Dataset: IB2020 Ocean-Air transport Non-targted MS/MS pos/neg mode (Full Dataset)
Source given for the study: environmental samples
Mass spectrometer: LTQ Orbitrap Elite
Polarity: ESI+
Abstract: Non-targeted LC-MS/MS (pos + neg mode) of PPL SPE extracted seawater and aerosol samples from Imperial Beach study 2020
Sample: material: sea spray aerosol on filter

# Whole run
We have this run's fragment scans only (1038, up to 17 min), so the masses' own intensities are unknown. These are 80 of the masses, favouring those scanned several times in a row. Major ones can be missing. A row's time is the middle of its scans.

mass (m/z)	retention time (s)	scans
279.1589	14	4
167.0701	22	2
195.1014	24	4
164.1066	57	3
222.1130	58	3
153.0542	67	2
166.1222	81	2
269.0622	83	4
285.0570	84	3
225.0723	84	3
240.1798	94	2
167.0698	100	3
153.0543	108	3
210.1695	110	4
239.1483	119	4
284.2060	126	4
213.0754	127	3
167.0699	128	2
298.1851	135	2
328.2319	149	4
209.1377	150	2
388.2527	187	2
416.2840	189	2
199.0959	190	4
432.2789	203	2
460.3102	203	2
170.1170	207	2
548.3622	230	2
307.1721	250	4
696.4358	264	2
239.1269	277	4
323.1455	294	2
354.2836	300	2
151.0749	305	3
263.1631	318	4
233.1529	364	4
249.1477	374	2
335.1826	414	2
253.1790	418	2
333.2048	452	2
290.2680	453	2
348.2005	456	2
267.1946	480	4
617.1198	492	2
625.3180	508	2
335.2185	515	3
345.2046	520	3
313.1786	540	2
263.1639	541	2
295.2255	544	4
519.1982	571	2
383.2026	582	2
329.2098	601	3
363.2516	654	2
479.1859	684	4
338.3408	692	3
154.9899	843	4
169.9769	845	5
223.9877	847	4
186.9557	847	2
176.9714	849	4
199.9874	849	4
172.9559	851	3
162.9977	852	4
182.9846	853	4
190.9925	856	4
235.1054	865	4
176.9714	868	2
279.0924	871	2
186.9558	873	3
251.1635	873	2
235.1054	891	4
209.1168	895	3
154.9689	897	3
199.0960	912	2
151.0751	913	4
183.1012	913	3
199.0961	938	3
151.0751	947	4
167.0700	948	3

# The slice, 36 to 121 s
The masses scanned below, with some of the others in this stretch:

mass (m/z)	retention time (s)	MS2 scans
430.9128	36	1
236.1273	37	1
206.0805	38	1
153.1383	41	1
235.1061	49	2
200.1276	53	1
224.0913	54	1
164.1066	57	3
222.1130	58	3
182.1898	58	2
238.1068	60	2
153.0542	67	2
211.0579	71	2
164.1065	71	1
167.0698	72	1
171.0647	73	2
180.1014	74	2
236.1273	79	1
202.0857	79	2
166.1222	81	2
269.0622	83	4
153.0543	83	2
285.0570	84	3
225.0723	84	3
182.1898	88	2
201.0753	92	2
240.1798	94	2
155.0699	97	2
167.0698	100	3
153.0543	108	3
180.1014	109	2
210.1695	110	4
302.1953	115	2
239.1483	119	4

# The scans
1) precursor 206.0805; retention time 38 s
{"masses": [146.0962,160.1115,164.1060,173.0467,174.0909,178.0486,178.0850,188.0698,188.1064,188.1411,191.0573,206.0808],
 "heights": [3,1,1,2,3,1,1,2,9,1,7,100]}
Ion formula C11H12NO3+; adduct and structure open.
Peaks:
  173.0467 C10H7NO2+•
  178.0486 C9H8NO3+ (C2H4 lost)
  178.0850 C10H12NO2+ (CO lost)
  188.0698 C11H10NO2+ (H2O lost)
  191.0573 C10H9NO3+•
  206.0808 C11H12NO3+ (precursor)

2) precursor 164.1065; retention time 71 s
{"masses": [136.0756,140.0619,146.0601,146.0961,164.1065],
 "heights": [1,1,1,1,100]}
Ion C10H14NO+, likely [M+H]+ of C10H13NO; structure open.

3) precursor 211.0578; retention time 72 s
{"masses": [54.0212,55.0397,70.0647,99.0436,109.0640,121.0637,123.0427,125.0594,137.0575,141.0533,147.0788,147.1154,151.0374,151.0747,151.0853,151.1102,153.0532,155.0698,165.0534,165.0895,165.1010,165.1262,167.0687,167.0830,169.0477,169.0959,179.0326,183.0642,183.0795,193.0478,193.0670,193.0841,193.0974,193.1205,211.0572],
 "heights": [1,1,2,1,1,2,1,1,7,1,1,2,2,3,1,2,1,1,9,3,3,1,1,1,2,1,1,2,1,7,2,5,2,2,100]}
Losses from the precursor: H2O to 193.0478, CH2O2 to 165.0534, C2H4O2 to 151.0374, C2H2O3 to 137.0575. By mass alone: 155.0698 C8H11O3+, 125.0594 C7H9O2+, 109.0640 C7H9O+, 99.0436 C5H7O2+. No formula scored well. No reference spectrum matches.

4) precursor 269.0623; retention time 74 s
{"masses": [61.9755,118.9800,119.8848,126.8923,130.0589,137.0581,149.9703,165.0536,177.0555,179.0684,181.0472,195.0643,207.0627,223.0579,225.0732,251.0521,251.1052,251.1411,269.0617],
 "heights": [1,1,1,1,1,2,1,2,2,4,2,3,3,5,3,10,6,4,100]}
Ion formula C10H14NaO7+; adduct and structure open. This scan alone may not settle the call.

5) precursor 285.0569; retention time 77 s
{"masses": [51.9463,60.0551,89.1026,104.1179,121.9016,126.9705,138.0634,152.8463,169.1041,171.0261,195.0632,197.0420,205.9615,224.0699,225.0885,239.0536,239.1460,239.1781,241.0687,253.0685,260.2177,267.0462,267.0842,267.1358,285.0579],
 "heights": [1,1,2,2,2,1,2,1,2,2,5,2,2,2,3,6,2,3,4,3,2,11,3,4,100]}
Ion formula C10H14NaO8+; adduct and structure open. This scan alone may not settle the call.

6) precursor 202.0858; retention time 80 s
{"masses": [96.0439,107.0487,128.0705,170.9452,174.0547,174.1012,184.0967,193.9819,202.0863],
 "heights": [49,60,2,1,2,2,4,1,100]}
Ion formula probably C12H12NO2+.
Peaks:
  96.0439 C5H6NO+
  107.0487 C7H7O+ (C5H5NO lost)
  202.0863 C12H12NO2+ (precursor)
Structure candidates for C12H11NO2 [M+H]+, most likely first:
  1-[(4-hydroxyphenyl)methyl]pyrrole-2-carbaldehyde, O=Cc1cccn1Cc1ccc(O)cc1: 0.10
  4-(pyridin-3-yloxymethyl)phenol, Oc1ccc(COc2cccnc2)cc1: 0.10
  1-[(4-hydroxyphenyl)methyl]pyridin-4-one, O=c1ccn(Cc2ccc(O)cc2)cc1: 0.03
  not listed: 0.77

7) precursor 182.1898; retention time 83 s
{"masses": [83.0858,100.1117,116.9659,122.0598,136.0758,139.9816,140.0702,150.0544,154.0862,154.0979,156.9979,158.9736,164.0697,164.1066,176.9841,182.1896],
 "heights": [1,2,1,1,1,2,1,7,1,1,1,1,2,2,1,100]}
Ion C12H24N+, likely [M+H]+ of C12H23N; structure open.

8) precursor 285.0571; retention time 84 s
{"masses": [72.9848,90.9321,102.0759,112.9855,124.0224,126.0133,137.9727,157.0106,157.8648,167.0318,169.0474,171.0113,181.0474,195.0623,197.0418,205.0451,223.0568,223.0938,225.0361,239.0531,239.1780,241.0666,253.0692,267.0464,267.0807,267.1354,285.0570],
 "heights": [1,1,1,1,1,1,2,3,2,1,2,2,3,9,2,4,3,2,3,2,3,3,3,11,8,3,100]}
Ion C10H14NaO8+, likely [M+Na]+ of C10H14O8; structure open.

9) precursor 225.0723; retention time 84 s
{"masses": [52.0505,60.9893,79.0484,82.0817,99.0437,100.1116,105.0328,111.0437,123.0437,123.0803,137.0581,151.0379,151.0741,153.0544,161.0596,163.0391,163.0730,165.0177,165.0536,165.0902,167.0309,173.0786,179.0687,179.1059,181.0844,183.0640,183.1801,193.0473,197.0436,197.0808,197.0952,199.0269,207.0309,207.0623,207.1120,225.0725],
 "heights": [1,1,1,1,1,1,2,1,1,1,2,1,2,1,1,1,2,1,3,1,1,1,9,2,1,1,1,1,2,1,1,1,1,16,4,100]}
Ion C9H14NaO5+, likely [M+Na]+ of C9H14O5; structure open.
Peaks:
  99.0437 C5H7O2+
  105.0328 C7H5O+
  111.0437 C6H7O2+
  123.0437 C7H7O2+
  123.0803 C8H11O+
  151.0379 C8H7O3+
  151.0741 C9H11O2+
  153.0544 C8H9O3+
  163.0730 C8H12NaO2+ (CH2O3 lost)
  165.0536 C9H9O3+
  167.0309 C6H8NaO4+ (C3H6O lost)
  183.0640 C9H11O4+
  207.0623 C9H12NaO4+ (H2O lost)
  225.0725 C9H14NaO5+ (precursor)

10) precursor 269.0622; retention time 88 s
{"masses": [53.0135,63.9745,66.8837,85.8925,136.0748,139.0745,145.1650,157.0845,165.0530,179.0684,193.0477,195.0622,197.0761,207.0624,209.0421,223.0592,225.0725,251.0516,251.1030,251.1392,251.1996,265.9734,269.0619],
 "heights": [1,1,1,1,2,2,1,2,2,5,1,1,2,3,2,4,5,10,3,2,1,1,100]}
Ion formula C10H14NaO7+; adduct and structure open. This scan alone may not settle the call.
Peaks:
  139.0745 C8H11O2+
  157.0845 C8H13O3+
  165.0530 C9H9O3+
  195.0622 C8H12NaO4+ (C2H2O3 lost)
  207.0624 C9H12NaO4+ (CH2O3 lost)
  209.0421 C8H10NaO5+ (C2H4O2 lost)
  225.0725 C9H14NaO5+ (CO2 lost)
  251.0516 C10H12NaO6+ (H2O lost)
  269.0619 C10H14NaO7+ (precursor)

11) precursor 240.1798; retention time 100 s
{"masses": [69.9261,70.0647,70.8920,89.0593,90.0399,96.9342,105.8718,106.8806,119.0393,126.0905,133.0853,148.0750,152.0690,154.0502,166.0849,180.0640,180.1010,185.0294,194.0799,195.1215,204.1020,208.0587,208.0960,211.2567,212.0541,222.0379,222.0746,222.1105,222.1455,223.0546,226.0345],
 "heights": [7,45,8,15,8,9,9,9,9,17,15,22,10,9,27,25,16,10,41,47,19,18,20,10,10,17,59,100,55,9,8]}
Ion formula C10H26NO5+; adduct and structure open. This scan alone may not settle the call.

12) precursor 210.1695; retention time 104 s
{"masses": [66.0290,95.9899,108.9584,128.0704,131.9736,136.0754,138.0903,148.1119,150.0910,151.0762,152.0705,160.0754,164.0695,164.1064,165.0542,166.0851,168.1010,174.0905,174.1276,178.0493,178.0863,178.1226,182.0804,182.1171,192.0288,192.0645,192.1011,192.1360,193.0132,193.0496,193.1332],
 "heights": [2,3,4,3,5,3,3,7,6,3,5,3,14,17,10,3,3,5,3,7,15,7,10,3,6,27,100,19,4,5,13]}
No formula scored well. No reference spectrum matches.

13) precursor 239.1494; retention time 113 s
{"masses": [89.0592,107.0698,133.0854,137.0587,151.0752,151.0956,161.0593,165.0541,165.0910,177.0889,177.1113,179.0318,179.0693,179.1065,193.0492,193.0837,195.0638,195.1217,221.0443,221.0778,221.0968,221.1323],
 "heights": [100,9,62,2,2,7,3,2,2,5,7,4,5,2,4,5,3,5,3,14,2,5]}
[M+H]+ of C10H22O6; best candidate, uncertain: pentaethylene glycol, OCCOCCOCCOCCOCCO. Likely class: Organooxygen compounds.
Peaks:
  89.0592 C4H9O2+
  107.0698 C4H11O3+
  133.0854 C6H13O3+
  151.0956 C6H15O4+ (C4H8O2 lost)
  177.1113 C8H17O4+ (C2H6O2 lost)
  195.1217 C8H19O5+ (C2H4O lost)
Structure candidates for C10H22O6 [M+H]+, most likely first:
  pentaethylene glycol, OCCOCCOCCOCCOCCO: 0.59
  not listed: 0.41

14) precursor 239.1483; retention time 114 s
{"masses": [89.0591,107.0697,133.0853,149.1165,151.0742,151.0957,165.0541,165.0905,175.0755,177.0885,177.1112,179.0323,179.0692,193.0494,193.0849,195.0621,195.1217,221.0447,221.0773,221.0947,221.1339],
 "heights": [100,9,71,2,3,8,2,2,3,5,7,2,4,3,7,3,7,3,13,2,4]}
[M+H]+ of C10H22O6; best candidate, uncertain: pentaethylene glycol, OCCOCCOCCOCCOCCO.
Peaks:
  89.0591 C4H9O2+
  107.0697 C4H11O3+
  133.0853 C6H13O3+
  151.0957 C6H15O4+ (C4H8O2 lost)
  177.1112 C8H17O4+ (C2H6O2 lost)
  195.1217 C8H19O5+ (C2H4O lost)
Structure candidates for C10H22O6 [M+H]+, most likely first:
  pentaethylene glycol, OCCOCCOCCOCCOCCO: 0.59
  not listed: 0.41

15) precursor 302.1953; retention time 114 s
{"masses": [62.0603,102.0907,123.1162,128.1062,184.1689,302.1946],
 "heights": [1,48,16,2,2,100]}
[M+H]+ of C15H27NO5; best candidate, uncertain: CC1(C)CC(OC(=O)CCC(=O)O)CC(C)(C)N1CCO.
Peaks:
  102.0907 C5H12NO+
  123.1162 C9H15+
  128.1062 C7H14NO+
  184.1689 C11H22NO+
  302.1946 C15H28NO5+ (precursor)
Structure candidates for C15H27NO5 [M+H]+, most likely first:
  CC1(C)CC(OC(=O)CCC(=O)O)CC(C)(C)N1CCO: 0.65
  CC1(C)CC(O)CC(C)(C)N1CCOC(=O)CCC(=O)O: 0.05
  CCON1C(C)(C)CC(OC(=O)CCC(=O)O)CC1(C)C: 0.04
  CC(O)N1C(C)(C)CC(OC(=O)CCC(=O)O)CC1(C)C: 0.03
  not listed: 0.23

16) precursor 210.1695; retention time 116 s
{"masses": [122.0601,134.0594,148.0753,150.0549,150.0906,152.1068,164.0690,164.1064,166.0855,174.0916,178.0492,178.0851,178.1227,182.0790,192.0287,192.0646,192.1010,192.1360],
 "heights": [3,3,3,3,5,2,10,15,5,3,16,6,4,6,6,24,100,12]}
Ion formula probably C9H24NO4+. Another ion of the same compound would help confirm this.

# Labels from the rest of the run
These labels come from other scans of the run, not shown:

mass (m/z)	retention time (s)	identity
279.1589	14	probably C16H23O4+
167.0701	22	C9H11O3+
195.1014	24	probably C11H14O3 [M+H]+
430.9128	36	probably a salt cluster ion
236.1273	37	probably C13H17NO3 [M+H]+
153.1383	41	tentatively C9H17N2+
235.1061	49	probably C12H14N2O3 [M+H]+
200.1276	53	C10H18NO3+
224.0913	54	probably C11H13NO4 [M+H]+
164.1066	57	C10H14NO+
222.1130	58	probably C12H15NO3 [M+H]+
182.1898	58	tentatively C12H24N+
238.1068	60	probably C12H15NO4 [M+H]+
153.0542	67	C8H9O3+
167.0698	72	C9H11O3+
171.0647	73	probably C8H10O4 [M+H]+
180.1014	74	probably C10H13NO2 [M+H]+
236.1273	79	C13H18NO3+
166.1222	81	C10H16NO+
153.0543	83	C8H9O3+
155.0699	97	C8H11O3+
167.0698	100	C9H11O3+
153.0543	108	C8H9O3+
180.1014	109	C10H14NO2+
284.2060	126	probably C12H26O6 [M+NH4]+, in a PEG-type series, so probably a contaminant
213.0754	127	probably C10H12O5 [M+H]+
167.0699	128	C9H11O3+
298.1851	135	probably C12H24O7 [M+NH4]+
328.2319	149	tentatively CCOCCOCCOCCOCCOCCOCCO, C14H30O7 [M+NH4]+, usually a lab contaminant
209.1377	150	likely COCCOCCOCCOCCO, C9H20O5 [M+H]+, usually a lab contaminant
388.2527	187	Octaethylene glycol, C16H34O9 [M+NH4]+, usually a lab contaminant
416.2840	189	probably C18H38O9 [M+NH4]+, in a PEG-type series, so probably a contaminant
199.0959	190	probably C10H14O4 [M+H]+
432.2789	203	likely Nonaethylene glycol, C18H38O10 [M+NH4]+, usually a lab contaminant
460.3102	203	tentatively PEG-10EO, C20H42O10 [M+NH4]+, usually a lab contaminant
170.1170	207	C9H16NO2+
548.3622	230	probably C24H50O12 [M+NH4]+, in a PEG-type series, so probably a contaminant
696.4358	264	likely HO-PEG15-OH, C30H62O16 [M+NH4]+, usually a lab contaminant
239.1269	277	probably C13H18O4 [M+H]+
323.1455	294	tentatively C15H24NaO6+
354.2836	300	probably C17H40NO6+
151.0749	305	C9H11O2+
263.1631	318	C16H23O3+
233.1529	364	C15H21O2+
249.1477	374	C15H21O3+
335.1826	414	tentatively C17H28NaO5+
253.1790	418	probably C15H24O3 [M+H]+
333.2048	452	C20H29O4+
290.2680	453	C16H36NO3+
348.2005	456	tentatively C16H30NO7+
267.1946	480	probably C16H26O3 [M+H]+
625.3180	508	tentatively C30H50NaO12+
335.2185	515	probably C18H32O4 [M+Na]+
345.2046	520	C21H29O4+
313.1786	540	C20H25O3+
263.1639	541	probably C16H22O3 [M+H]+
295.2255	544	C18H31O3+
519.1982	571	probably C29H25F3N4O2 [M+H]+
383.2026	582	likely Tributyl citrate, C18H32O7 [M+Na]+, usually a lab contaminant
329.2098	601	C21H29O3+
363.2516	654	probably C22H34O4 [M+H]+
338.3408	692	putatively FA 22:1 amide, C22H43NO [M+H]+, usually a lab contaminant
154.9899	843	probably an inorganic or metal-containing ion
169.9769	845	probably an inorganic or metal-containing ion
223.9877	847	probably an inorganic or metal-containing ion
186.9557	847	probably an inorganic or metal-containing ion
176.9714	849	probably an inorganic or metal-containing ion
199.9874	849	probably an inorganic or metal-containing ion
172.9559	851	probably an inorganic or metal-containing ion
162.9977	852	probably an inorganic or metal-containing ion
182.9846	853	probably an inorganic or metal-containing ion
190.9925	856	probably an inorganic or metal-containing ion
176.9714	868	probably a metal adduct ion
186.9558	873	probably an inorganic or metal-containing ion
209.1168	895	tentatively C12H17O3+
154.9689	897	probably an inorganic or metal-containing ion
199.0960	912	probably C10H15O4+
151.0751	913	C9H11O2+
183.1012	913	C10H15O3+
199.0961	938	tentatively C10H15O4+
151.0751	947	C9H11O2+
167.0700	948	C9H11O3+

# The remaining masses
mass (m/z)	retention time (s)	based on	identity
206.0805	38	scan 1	C11H12NO3+
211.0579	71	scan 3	no label
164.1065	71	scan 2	probably C10H13NO [M+H]+
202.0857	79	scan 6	tentatively C12H12NO2+
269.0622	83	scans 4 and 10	probably C10H14NaO7+
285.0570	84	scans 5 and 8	probably C10H14O8 [M+Na]+
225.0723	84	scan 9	probably C9H14O5 [M+Na]+
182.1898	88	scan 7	probably C12H23N [M+H]+
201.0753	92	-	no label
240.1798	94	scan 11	probably C10H26NO5+, in a PEG-type series, so probably a contaminant
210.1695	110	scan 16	tentatively C9H24NO4+
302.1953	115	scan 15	tentatively CC1(C)CC(OC(=O)CCC(=O)O)CC(C)(C)N1CCO, C15H27NO5 [M+H]+, usually a lab contaminant
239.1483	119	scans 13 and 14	tentatively pentaethylene glycol, C10H22O6 [M+H]+, usually a lab contaminant
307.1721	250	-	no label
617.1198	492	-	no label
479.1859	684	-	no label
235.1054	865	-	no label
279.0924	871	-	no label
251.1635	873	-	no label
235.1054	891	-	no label